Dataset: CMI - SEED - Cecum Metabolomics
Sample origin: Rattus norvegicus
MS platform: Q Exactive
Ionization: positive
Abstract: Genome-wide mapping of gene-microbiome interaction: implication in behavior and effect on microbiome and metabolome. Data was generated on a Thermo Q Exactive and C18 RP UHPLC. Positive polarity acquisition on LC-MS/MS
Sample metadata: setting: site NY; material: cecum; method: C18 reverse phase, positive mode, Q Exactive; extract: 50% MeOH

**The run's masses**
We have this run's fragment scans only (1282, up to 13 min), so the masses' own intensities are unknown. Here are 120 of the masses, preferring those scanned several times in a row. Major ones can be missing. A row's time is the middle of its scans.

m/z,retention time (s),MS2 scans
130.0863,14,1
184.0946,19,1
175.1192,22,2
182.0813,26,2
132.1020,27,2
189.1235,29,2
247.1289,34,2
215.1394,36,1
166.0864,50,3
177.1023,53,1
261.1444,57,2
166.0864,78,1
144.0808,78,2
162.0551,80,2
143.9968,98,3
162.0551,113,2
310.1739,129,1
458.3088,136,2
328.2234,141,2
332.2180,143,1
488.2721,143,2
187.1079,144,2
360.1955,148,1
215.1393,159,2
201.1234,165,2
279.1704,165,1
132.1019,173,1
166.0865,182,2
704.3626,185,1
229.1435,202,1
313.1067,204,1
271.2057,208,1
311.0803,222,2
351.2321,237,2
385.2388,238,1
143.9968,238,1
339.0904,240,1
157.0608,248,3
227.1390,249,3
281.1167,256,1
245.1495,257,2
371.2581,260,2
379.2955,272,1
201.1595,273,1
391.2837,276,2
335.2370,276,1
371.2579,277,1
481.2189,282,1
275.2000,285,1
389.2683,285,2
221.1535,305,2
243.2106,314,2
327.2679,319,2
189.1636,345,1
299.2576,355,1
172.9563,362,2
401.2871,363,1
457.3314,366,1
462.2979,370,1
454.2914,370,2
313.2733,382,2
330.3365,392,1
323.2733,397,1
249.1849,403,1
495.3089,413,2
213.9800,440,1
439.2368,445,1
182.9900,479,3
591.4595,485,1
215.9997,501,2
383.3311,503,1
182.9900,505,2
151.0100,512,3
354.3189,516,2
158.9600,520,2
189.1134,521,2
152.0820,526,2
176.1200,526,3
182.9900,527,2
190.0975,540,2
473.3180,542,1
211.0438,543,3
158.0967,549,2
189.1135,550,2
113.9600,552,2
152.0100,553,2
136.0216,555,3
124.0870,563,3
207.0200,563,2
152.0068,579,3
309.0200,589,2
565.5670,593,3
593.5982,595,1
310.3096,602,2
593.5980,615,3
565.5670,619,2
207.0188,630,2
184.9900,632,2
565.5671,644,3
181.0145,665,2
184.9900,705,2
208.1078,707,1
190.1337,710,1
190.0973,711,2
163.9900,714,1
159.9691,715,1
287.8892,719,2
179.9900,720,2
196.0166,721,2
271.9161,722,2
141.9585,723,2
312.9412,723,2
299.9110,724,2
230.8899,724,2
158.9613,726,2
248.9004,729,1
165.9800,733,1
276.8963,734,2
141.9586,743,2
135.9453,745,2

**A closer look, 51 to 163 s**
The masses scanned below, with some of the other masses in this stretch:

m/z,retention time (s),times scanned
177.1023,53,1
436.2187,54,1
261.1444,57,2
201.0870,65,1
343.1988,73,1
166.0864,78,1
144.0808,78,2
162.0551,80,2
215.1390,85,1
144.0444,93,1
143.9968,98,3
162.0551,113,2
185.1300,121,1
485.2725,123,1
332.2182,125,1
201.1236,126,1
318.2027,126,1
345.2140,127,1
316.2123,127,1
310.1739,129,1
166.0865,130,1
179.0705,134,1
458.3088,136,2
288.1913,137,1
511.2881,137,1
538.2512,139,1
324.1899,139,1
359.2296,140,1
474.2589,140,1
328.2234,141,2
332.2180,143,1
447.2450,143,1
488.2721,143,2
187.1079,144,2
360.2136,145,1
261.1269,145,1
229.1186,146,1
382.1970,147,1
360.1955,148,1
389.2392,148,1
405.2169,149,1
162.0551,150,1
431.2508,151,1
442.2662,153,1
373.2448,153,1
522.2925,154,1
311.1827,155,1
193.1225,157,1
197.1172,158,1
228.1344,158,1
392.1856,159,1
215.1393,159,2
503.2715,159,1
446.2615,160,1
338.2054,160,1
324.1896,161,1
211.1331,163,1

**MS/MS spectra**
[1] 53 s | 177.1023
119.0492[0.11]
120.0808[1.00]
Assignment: Composition C10H13N2O+; not identified further. Possibly formed in the source. (p = 1.00).
Assigned peaks:
  119.0492 C8H7O+ (C2H6N2 lost)
  120.0808 C8H10N+ (C2H3NO lost)

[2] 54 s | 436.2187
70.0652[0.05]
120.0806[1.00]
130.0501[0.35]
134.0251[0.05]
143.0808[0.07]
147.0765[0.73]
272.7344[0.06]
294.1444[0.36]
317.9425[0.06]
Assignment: C20H30N5O6+; most likely C20H29N5O6 as [M+H]+. No structure assigned. (p = 1.00). Class: Polypeptides.
Assigned peaks:
  70.0652 C4H8N+
  120.0806 C8H10N+
  130.0501 C5H8NO3+
  143.0808 C6H11N2O2+
  147.0765 C5H11N2O3+
  294.1444 C14H20N3O4+ (C6H10N2O2 lost)
Possible structures for C20H29N5O6 [M+H]+ (probability):
  CC(N)C(=O)NC(C)C(=O)NC(Cc1ccccc1)C(=O)NC(CCC(N)=O)C(=O)O (in silico) (14%)
  none of these (86%)

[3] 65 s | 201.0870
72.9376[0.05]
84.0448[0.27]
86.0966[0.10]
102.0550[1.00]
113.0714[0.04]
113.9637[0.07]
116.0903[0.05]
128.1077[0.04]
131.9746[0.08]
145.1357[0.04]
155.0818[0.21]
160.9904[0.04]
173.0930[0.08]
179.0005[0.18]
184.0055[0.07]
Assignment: Composition C8H13N2O4+; not identified further. (p = 1.00). Class: Carboxylic acids and derivatives.
Assigned peaks:
  84.0448 C4H6NO+ (C4H7NO3 lost)
  86.0966 C5H12N+ (C3HNO4 lost)
  102.0550 C4H8NO2+ (C4H5NO2 lost)
  113.0714 C5H9N2O+ (C3H4O3 lost)
  155.0818 C7H11N2O2+ (CH2O2 lost)
  173.0930 C7H13N2O3+ (CO lost)

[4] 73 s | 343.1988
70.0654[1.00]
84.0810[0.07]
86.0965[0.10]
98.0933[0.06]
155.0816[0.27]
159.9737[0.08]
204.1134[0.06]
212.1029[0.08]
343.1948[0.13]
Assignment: C15H27N4O5+; most likely C15H26N4O5 as [M+H]+. No structure assigned. (p = 0.93). Class: Carboxylic acids and derivatives.
Assigned peaks:
  70.0654 C4H8N+
  84.0810 C5H10N+
  86.0965 C5H12N+
  155.0816 C7H11N2O2+ (C8H16N2O3 lost)
  212.1029 C9H14N3O3+ (C6H13NO2 lost)
  343.1948 precursor
Possible structures for C15H26N4O5 [M+H]+ (probability):
  Asn-Ile-Pro, CCC(C)C(NC(=O)C(N)CC(N)=O)C(=O)N1CCCC1C(=O)O (12%)
  Asn-Leu-Pro, CC(C)CC(NC(=O)C(N)CC(N)=O)C(=O)N1CCCC1C(=O)O (5%)
  none of these (83%)

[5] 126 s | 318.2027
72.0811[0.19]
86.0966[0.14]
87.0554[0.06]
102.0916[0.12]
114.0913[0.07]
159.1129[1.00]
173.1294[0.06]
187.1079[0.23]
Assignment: C14H28N3O5+; most likely C14H27N3O5 as [M+H]+. No structure assigned. (p = 0.98).
Assigned peaks:
  72.0811 C4H10N+
  86.0966 C5H12N+
  87.0554 C3H7N2O+
  102.0916 C5H12NO+
  114.0913 C6H12NO+
  159.1129 C7H15N2O2+ (C7H13NO3 lost)
  173.1294 C8H17N2O2+ (C6H11NO3 lost)
  187.1079 C8H15N2O3+ (C6H13NO2 lost)
Possible structures for C14H27N3O5 [M+H]+ (probability):
  Ser-Val-Leu, CC(C)CC(NC(=O)C(NC(=O)C(N)CO)C(C)C)C(=O)O (15%)
  Ser-Val-Ile, CCC(C)C(NC(=O)C(NC(=O)C(N)CO)C(C)C)C(=O)O (12%)
  none of these (73%)

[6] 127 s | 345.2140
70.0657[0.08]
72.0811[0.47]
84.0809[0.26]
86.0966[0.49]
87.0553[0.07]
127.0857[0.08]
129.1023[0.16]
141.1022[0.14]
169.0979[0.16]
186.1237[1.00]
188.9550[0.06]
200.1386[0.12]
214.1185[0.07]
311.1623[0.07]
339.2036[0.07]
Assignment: C15H29N4O5+; most likely C15H28N4O5 as [M+H]+. No structure assigned. (p = 0.96).
Assigned peaks:
  70.0657 C4H8N+
  72.0811 C4H10N+
  84.0809 C5H10N+
  86.0966 C5H12N+
  87.0553 C3H7N2O+
  127.0857 C6H11N2O+
  129.1023 C6H13N2O+
  141.1022 C7H13N2O+
  169.0979 C8H13N2O2+ (C7H16N2O3 lost)
  186.1237 C8H16N3O2+ (C7H13NO3 lost)
  200.1386 C9H18N3O2+ (C6H11NO3 lost)
  214.1185 C9H16N3O3+ (C6H13NO2 lost)
Possible structures for C15H28N4O5 [M+H]+ (probability):
  Asn-Val-Ile, CCC(C)C(NC(=O)C(NC(=O)C(N)CC(N)=O)C(C)C)C(=O)O (11%)
  Asn-Val-Leu, CC(C)CC(NC(=O)C(NC(=O)C(N)CC(N)=O)C(C)C)C(=O)O (5%)
  none of these (84%)

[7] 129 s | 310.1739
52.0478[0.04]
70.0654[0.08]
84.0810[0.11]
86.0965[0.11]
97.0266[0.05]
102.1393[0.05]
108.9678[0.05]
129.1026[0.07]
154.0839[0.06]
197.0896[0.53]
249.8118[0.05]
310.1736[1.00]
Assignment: C13H25N3NaO4+; most likely C13H25N3O4 as [M+Na]+. No structure assigned. (p = 0.96).
Assigned peaks:
  70.0654 C4H8N+
  84.0810 C5H10N+
  86.0965 C5H12N+
  97.0266 C3H6NaO2+
  129.1026 C6H13N2O+ (C7H12NNaO3 lost)
  154.0839 C6H13NNaO2+ (C7H12N2O2 lost)
  197.0896 C7H14N2NaO3+ (C6H11NO lost)
  310.1736 precursor

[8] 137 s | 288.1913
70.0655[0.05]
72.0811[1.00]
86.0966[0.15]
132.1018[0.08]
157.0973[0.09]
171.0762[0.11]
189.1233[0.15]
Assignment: C13H26N3O4+; most likely C13H25N3O4 as [M+H]+. No structure assigned. (p = 0.98).
Assigned peaks:
  70.0655 C4H8N+
  72.0811 C4H10N+
  86.0966 C5H12N+
  132.1018 C6H14NO2+ (C7H12N2O2 lost)
  157.0973 C7H13N2O2+ (C6H13NO2 lost)
  171.0762 C7H11N2O3+ (C6H15NO lost)
  189.1233 C8H17N2O3+ (C5H9NO lost)
Possible structures for C13H25N3O4 [M+H]+ (probability):
  Val-Gly-Ile, CCC(C)C(NC(=O)CNC(=O)C(N)C(C)C)C(=O)O (36%)
  Val-Gly-Leu, CC(C)CC(NC(=O)CNC(=O)C(N)C(C)C)C(=O)O (9%)
  none of these (55%)

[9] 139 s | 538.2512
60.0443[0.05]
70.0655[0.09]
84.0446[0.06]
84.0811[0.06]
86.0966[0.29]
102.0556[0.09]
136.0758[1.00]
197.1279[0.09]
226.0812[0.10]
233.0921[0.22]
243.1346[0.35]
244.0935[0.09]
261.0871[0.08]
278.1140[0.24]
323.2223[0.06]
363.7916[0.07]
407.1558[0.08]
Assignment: C24H36N5O9+; most likely C24H35N5O9 as [M+H]+. No structure assigned. (p = 0.96). Class: Polypeptides.
Assigned peaks:
  60.0443 C2H6NO+
  70.0655 C4H8N+
  84.0446 C4H6NO+
  84.0811 C5H10N+
  86.0966 C5H12N+
  102.0556 C4H8NO2+
  136.0758 C8H10NO+
  197.1279 C10H17N2O2+
  233.0921 C12H13N2O3+
  243.1346 C11H19N2O4+
  244.0935 C9H14N3O5+
  261.0871 C13H13N2O4+
  278.1140 C13H16N3O4+
  407.1558 C18H23N4O7+ (C6H13NO2 lost)
Possible structures for C24H35N5O9 [M+H]+ (probability):
  CC(C)CC(NC(=O)C(CCC(=O)O)NC(=O)C(CC(N)=O)NC(=O)C(N)Cc1ccc(O)cc1)C(=O)O (in silico) (7%)
  CCC(C)C(NC(=O)C(CCC(=O)O)NC(=O)C(CC(N)=O)NC(=O)C(N)Cc1ccc(O)cc1)C(=O)O (in silico) (7%)
  none of these (86%)

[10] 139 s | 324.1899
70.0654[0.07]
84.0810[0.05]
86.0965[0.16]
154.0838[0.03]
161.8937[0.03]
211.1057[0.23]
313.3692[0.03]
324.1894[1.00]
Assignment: C14H27N3NaO4+; most likely C14H27N3O4 as [M+Na]+. No structure assigned. (p = 0.93).
Assigned peaks:
  70.0654 C4H8N+
  84.0810 C5H10N+
  86.0965 C5H12N+
  154.0838 C6H13NNaO2+ (C8H14N2O2 lost)
  211.1057 C8H16N2NaO3+ (C6H11NO lost)
  324.1894 precursor

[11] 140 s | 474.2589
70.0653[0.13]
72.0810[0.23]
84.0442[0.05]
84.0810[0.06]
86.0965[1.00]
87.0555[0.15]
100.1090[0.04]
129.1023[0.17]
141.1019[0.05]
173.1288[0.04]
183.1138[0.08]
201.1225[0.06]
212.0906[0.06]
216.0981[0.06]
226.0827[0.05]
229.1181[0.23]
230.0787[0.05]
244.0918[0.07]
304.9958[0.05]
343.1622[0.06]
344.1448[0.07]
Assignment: C20H36N5O8+; most likely C20H35N5O8 as [M+H]+. No structure assigned. (p = 0.95).
Assigned peaks:
  70.0653 C4H8N+
  72.0810 C4H10N+
  84.0442 C4H6NO+
  84.0810 C5H10N+
  86.0965 C5H12N+
  87.0555 C3H7N2O+
  129.1023 C6H13N2O+
  141.1019 C7H13N2O+
  173.1288 C8H17N2O2+
  183.1138 C9H15N2O2+
  201.1225 C9H17N2O3+
  216.0981 C8H14N3O4+
  226.0827 C9H12N3O4+
  229.1181 C10H17N2O4+
  244.0918 C9H14N3O5+
  343.1622 C14H23N4O6+ (C6H13NO2 lost)
  344.1448 C14H22N3O7+ (C6H14N2O lost)

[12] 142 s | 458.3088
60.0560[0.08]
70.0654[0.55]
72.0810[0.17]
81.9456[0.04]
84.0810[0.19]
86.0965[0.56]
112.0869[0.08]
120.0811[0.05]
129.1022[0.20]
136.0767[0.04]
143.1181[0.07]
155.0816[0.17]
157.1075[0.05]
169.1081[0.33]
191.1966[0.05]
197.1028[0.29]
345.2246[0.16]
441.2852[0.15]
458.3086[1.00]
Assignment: C20H40N7O5+; most likely C20H39N7O5 as [M+H]+. No structure assigned. (p = 0.92).
Assigned peaks:
  70.0654 C4H8N+
  72.0810 C4H10N+
  84.0810 C5H10N+
  86.0965 C5H12N+
  112.0869 C5H10N3+
  120.0811 C8H10N+
  129.1022 C6H13N2O+
  136.0767 C8H10NO+
  143.1181 C7H15N2O+
  155.0816 C7H11N2O2+
  169.1081 C7H13N4O+
  197.1028 C8H13N4O2+
  345.2246 C14H29N6O4+ (C6H11NO lost)
  458.3086 precursor

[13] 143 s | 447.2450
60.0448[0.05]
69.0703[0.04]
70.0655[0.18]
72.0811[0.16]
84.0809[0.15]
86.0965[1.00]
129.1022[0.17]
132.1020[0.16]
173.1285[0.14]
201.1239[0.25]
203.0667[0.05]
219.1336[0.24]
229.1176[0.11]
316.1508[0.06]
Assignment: C19H35N4O8+; most likely C19H34N4O8 as [M+H]+. No structure assigned. (p = 0.93). Class: Polypeptides.
Assigned peaks:
  60.0448 C2H6NO+
  69.0703 C5H9+
  70.0655 C4H8N+
  72.0811 C4H10N+
  84.0809 C5H10N+
  86.0965 C5H12N+
  129.1022 C6H13N2O+
  132.1020 C6H14NO2+
  173.1285 C8H17N2O2+
  201.1239 C9H17N2O3+
  203.0667 C7H11N2O5+
  219.1336 C9H19N2O4+
  229.1176 C10H17N2O4+
  316.1508 C13H22N3O6+ (C6H13NO2 lost)
Possible structures for C19H34N4O8 [M+H]+ (probability):
  CCC(C)C(NC(=O)C(CO)NC(=O)C(CC(=O)O)NC(=O)C(N)CC(C)C)C(=O)O (in silico) (8%)
  CC(C)CC(N)C(=O)NC(CC(=O)O)C(=O)NC(CO)C(=O)NC(CC(C)C)C(=O)O (in silico) (4%)
  none of these (88%)

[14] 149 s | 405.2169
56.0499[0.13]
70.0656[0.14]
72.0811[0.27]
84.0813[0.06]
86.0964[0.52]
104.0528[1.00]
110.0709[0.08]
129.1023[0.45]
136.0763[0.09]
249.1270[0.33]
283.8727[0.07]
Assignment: C17H33N4O5S+; most likely C17H32N4O5S as [M+H]+. No structure assigned. (p = 0.97).
Assigned peaks:
  56.0499 C3H6N+
  70.0656 C4H8N+
  72.0811 C4H10N+
  84.0813 C5H10N+
  86.0964 C5H12N+
  104.0528 C4H10NS+
  110.0709 C5H8N3+
  129.1023 C6H13N2O+
  136.0763 C8H10NO+
  249.1270 C10H21N2O3S+ (C7H12N2O2 lost)
Possible structures for C17H32N4O5S [M+H]+ (probability):
  CSCCC(NC(=O)C(NC(=O)CN)C(C)C)C(=O)NC(C(=O)O)C(C)C (in silico) (14%)
  none of these (86%)

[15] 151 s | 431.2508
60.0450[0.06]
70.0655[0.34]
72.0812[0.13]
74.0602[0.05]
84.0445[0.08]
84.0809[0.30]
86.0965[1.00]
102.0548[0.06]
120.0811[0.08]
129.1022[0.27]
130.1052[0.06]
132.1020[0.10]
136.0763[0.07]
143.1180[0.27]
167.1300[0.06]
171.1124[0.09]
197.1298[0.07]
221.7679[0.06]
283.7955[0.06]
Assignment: Tentatively CCC(C)C(N)C(=O)NC(C)C(=O)NC(C(=O)NC(CCC(=O)O)C(=O)O)C(C)C or a related isomer (C19H34N4O7, [M+H]+). (p = 0.51).
Assigned peaks:
  60.0450 C2H6NO+
  70.0655 C4H8N+
  72.0812 C4H10N+
  74.0602 C3H8NO+
  84.0445 C4H6NO+
  84.0809 C5H10N+
  86.0965 C5H12N+
  102.0548 C4H8NO2+
  120.0811 C8H10N+
  129.1022 C6H13N2O+
  132.1020 C6H14NO2+
  136.0763 C8H10NO+
  143.1180 C7H15N2O+
  167.1300 C8H15N4+
  171.1124 C8H15N2O2+

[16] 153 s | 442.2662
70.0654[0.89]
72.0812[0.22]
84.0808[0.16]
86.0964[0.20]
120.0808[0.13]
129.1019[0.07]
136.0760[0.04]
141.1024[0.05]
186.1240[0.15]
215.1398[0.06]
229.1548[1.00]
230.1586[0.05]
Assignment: C20H36N5O6+; most likely C20H35N5O6 as [M+H]+. No structure assigned. (p = 0.99).
Assigned peaks:
  70.0654 C4H8N+
  72.0812 C4H10N+
  84.0808 C5H10N+
  86.0964 C5H12N+
  120.0808 C8H10N+
  129.1019 C6H13N2O+
  136.0760 C8H10NO+
  141.1024 C7H13N2O+
  186.1240 C8H16N3O2+
  215.1398 C10H19N2O3+
  229.1548 C11H21N2O3+
Possible structures for C20H35N5O6 [M+H]+ (probability):
  CCC(C)C(NC(=O)C1CCCN1C(=O)C(NC(=O)C(N)CC(N)=O)C(C)C)C(=O)O (in silico) (10%)
  CC(C)CC(NC(=O)C1CCCN1C(=O)C(NC(=O)C(N)CC(N)=O)C(C)C)C(=O)O (in silico) (5%)
  none of these (85%)

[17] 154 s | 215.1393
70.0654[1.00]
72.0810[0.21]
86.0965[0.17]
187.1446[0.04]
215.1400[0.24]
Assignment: Level 3: C10H18N2O3 | [M+H]+ | H-Pro-Val-OH or isomer | CC(C)C(NC(=O)C1CCCN1)C(=O)O. (Organic acids and derivatives / Carboxylic acids and derivatives).
Assigned peaks:
  70.0654 C4H8N+ (C6H11NO3 lost)
  72.0810 C4H10N+ (C6H9NO3 lost)
  86.0965 C5H12N+ (C5H7NO3 lost)
  187.1446 C9H19N2O2+ (CO lost)
  215.1400 precursor

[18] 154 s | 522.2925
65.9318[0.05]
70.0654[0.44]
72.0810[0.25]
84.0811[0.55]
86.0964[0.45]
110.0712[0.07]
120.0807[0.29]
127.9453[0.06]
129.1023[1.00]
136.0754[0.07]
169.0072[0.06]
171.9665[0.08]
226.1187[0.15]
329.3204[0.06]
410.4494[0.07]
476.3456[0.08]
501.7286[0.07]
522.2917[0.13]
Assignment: C25H40N5O7+; most likely C25H39N5O7 as [M+H]+. No structure assigned. (p = 0.93).
Assigned peaks:
  70.0654 C4H8N+
  72.0810 C4H10N+
  84.0811 C5H10N+
  86.0964 C5H12N+
  110.0712 C5H8N3+
  120.0807 C8H10N+
  129.1023 C6H13N2O+
  136.0754 C8H10NO+
  226.1187 C10H16N3O3+
  522.2917 precursor
Possible structures for C25H39N5O7 [M+H]+ (probability):
  CC(C)CC(NC(=O)C(Cc1ccccc1)NC(=O)C(CCCCN)NC(=O)C(N)CC(=O)O)C(=O)O (in silico) (5%)
  CCC(C)C(NC(=O)C(Cc1ccccc1)NC(=O)C(CCCCN)NC(=O)C(N)CC(=O)O)C(=O)O (in silico) (5%)
  none of these (90%)

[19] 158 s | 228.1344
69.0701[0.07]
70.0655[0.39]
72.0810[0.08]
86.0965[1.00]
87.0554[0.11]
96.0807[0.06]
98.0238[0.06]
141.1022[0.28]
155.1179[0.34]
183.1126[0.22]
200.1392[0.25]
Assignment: Composition C10H18N3O3+; not identified further. This ion alone may not settle the call. (p = 0.93).
Assigned peaks:
  69.0701 C5H9+ (C5H9N3O3 lost)
  70.0655 C4H8N+ (C6H10N2O3 lost)
  72.0810 C4H10N+ (C6H8N2O3 lost)
  86.0965 C5H12N+ (C5H6N2O3 lost)
  87.0554 C3H7N2O+ (C7H11NO2 lost)
  96.0807 C6H10N+ (C4H8N2O3 lost)
  98.0238 C4H4NO2+ (C6H14N2O lost)
  141.1022 C7H13N2O+ (C3H5NO2 lost)
  155.1179 C8H15N2O+ (C2H3NO2 lost)
  183.1126 C9H15N2O2+ (CH3NO lost)
  200.1392 C9H18N3O2+ (CO lost)

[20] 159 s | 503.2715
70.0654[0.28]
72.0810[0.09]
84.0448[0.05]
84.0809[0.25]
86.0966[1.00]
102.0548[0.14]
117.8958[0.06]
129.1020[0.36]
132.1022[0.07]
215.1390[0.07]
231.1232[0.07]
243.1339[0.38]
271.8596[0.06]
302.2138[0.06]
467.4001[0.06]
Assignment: C22H39N4O9+; most likely C22H38N4O9 as [M+H]+. No structure assigned. (p = 0.70).
Assigned peaks:
  70.0654 C4H8N+
  72.0810 C4H10N+
  84.0448 C4H6NO+
  84.0809 C5H10N+
  86.0966 C5H12N+
  102.0548 C4H8NO2+
  129.1020 C6H13N2O+
  132.1022 C6H14NO2+
  215.1390 C10H19N2O3+
  243.1339 C11H19N2O4+
Possible structures for C22H38N4O9 [M+H]+ (probability):
  CC(C)CC(N)C(=O)NC(CCC(=O)O)C(=O)NC(CCC(=O)O)C(=O)NC(CC(C)C)C(=O)O (13%)
  none of these (87%)

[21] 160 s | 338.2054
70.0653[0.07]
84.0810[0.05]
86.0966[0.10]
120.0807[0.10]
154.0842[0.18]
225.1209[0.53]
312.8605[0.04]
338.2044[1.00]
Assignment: C15H29N3NaO4+; most likely C15H29N3O4 as [M+Na]+. No structure assigned. (p = 0.95).
Assigned peaks:
  70.0653 C4H8N+
  84.0810 C5H10N+
  86.0966 C5H12N+
  120.0807 C8H10N+
  154.0842 C6H13NNaO2+ (C9H16N2O2 lost)
  225.1209 C9H18N2NaO3+ (C6H11NO lost)
  338.2044 precursor

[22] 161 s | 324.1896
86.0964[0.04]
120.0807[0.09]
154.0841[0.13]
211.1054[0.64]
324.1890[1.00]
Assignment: C14H27N3NaO4+; most likely C14H27N3O4 as [M+Na]+. No structure assigned. (p = 0.95).
Assigned peaks:
  86.0964 C5H12N+
  120.0807 C8H10N+
  154.0841 C6H13NNaO2+ (C8H14N2O2 lost)
  211.1054 C8H16N2NaO3+ (C6H11NO lost)
  324.1890 precursor

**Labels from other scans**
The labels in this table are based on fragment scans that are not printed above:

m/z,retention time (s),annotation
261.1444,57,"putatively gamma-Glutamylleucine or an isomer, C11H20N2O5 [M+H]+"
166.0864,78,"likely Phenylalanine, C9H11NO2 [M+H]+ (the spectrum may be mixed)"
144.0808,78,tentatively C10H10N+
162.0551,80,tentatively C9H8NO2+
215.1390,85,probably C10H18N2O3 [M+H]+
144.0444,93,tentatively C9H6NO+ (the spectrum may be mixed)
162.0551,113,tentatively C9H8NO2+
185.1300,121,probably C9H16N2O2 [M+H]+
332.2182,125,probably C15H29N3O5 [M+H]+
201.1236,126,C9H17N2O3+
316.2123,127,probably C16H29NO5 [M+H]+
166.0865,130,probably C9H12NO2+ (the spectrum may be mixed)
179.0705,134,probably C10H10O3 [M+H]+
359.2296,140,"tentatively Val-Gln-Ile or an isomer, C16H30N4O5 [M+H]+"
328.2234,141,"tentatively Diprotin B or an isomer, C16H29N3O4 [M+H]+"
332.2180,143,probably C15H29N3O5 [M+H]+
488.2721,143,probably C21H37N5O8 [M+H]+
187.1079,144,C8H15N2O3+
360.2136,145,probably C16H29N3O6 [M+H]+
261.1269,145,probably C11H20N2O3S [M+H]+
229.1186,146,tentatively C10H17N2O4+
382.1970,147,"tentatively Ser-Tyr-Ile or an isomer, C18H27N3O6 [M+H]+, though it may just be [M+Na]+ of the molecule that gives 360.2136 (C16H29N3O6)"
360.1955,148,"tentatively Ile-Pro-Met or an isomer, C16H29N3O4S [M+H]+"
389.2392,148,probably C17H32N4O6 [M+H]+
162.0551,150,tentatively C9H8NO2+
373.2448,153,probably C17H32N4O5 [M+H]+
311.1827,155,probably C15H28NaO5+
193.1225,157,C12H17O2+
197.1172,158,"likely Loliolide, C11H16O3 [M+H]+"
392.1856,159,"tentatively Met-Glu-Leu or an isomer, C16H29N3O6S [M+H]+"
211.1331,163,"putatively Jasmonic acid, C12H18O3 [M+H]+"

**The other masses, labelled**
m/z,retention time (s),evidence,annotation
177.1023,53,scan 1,C10H13N2O+
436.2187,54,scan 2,probably C20H29N5O6 [M+H]+
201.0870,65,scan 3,C8H13N2O4+
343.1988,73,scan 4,probably C15H26N4O5 [M+H]+
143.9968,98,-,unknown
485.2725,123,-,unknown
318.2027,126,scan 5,probably C14H27N3O5 [M+H]+
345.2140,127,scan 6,probably C15H28N4O5 [M+H]+
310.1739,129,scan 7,probably C13H25N3O4 [M+Na]+
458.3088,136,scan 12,probably C20H39N7O5 [M+H]+
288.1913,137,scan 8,probably C13H25N3O4 [M+H]+
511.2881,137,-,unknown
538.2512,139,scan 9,probably C24H35N5O9 [M+H]+
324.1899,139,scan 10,probably C14H27N3O4 [M+Na]+
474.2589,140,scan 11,probably C20H35N5O8 [M+H]+
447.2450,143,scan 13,probably C19H34N4O8 [M+H]+
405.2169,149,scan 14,probably C17H32N4O5S [M+H]+
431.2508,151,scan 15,"tentatively CCC(C)C(N)C(=O)NC(C)C(=O)NC(C(=O)NC(CCC(=O)O)C(=O)O)C(C)C or an isomer, C19H34N4O7 [M+H]+"
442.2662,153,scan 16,probably C20H35N5O6 [M+H]+
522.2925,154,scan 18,probably C25H39N5O7 [M+H]+
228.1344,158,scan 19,probably C10H18N3O3+
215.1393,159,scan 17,"tentatively H-Pro-Val-OH or an isomer, C10H18N2O3 [M+H]+"
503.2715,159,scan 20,probably C22H38N4O9 [M+H]+
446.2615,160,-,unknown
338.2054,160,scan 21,probably C15H29N3O4 [M+Na]+
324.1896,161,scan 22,probably C14H27N3O4 [M+Na]+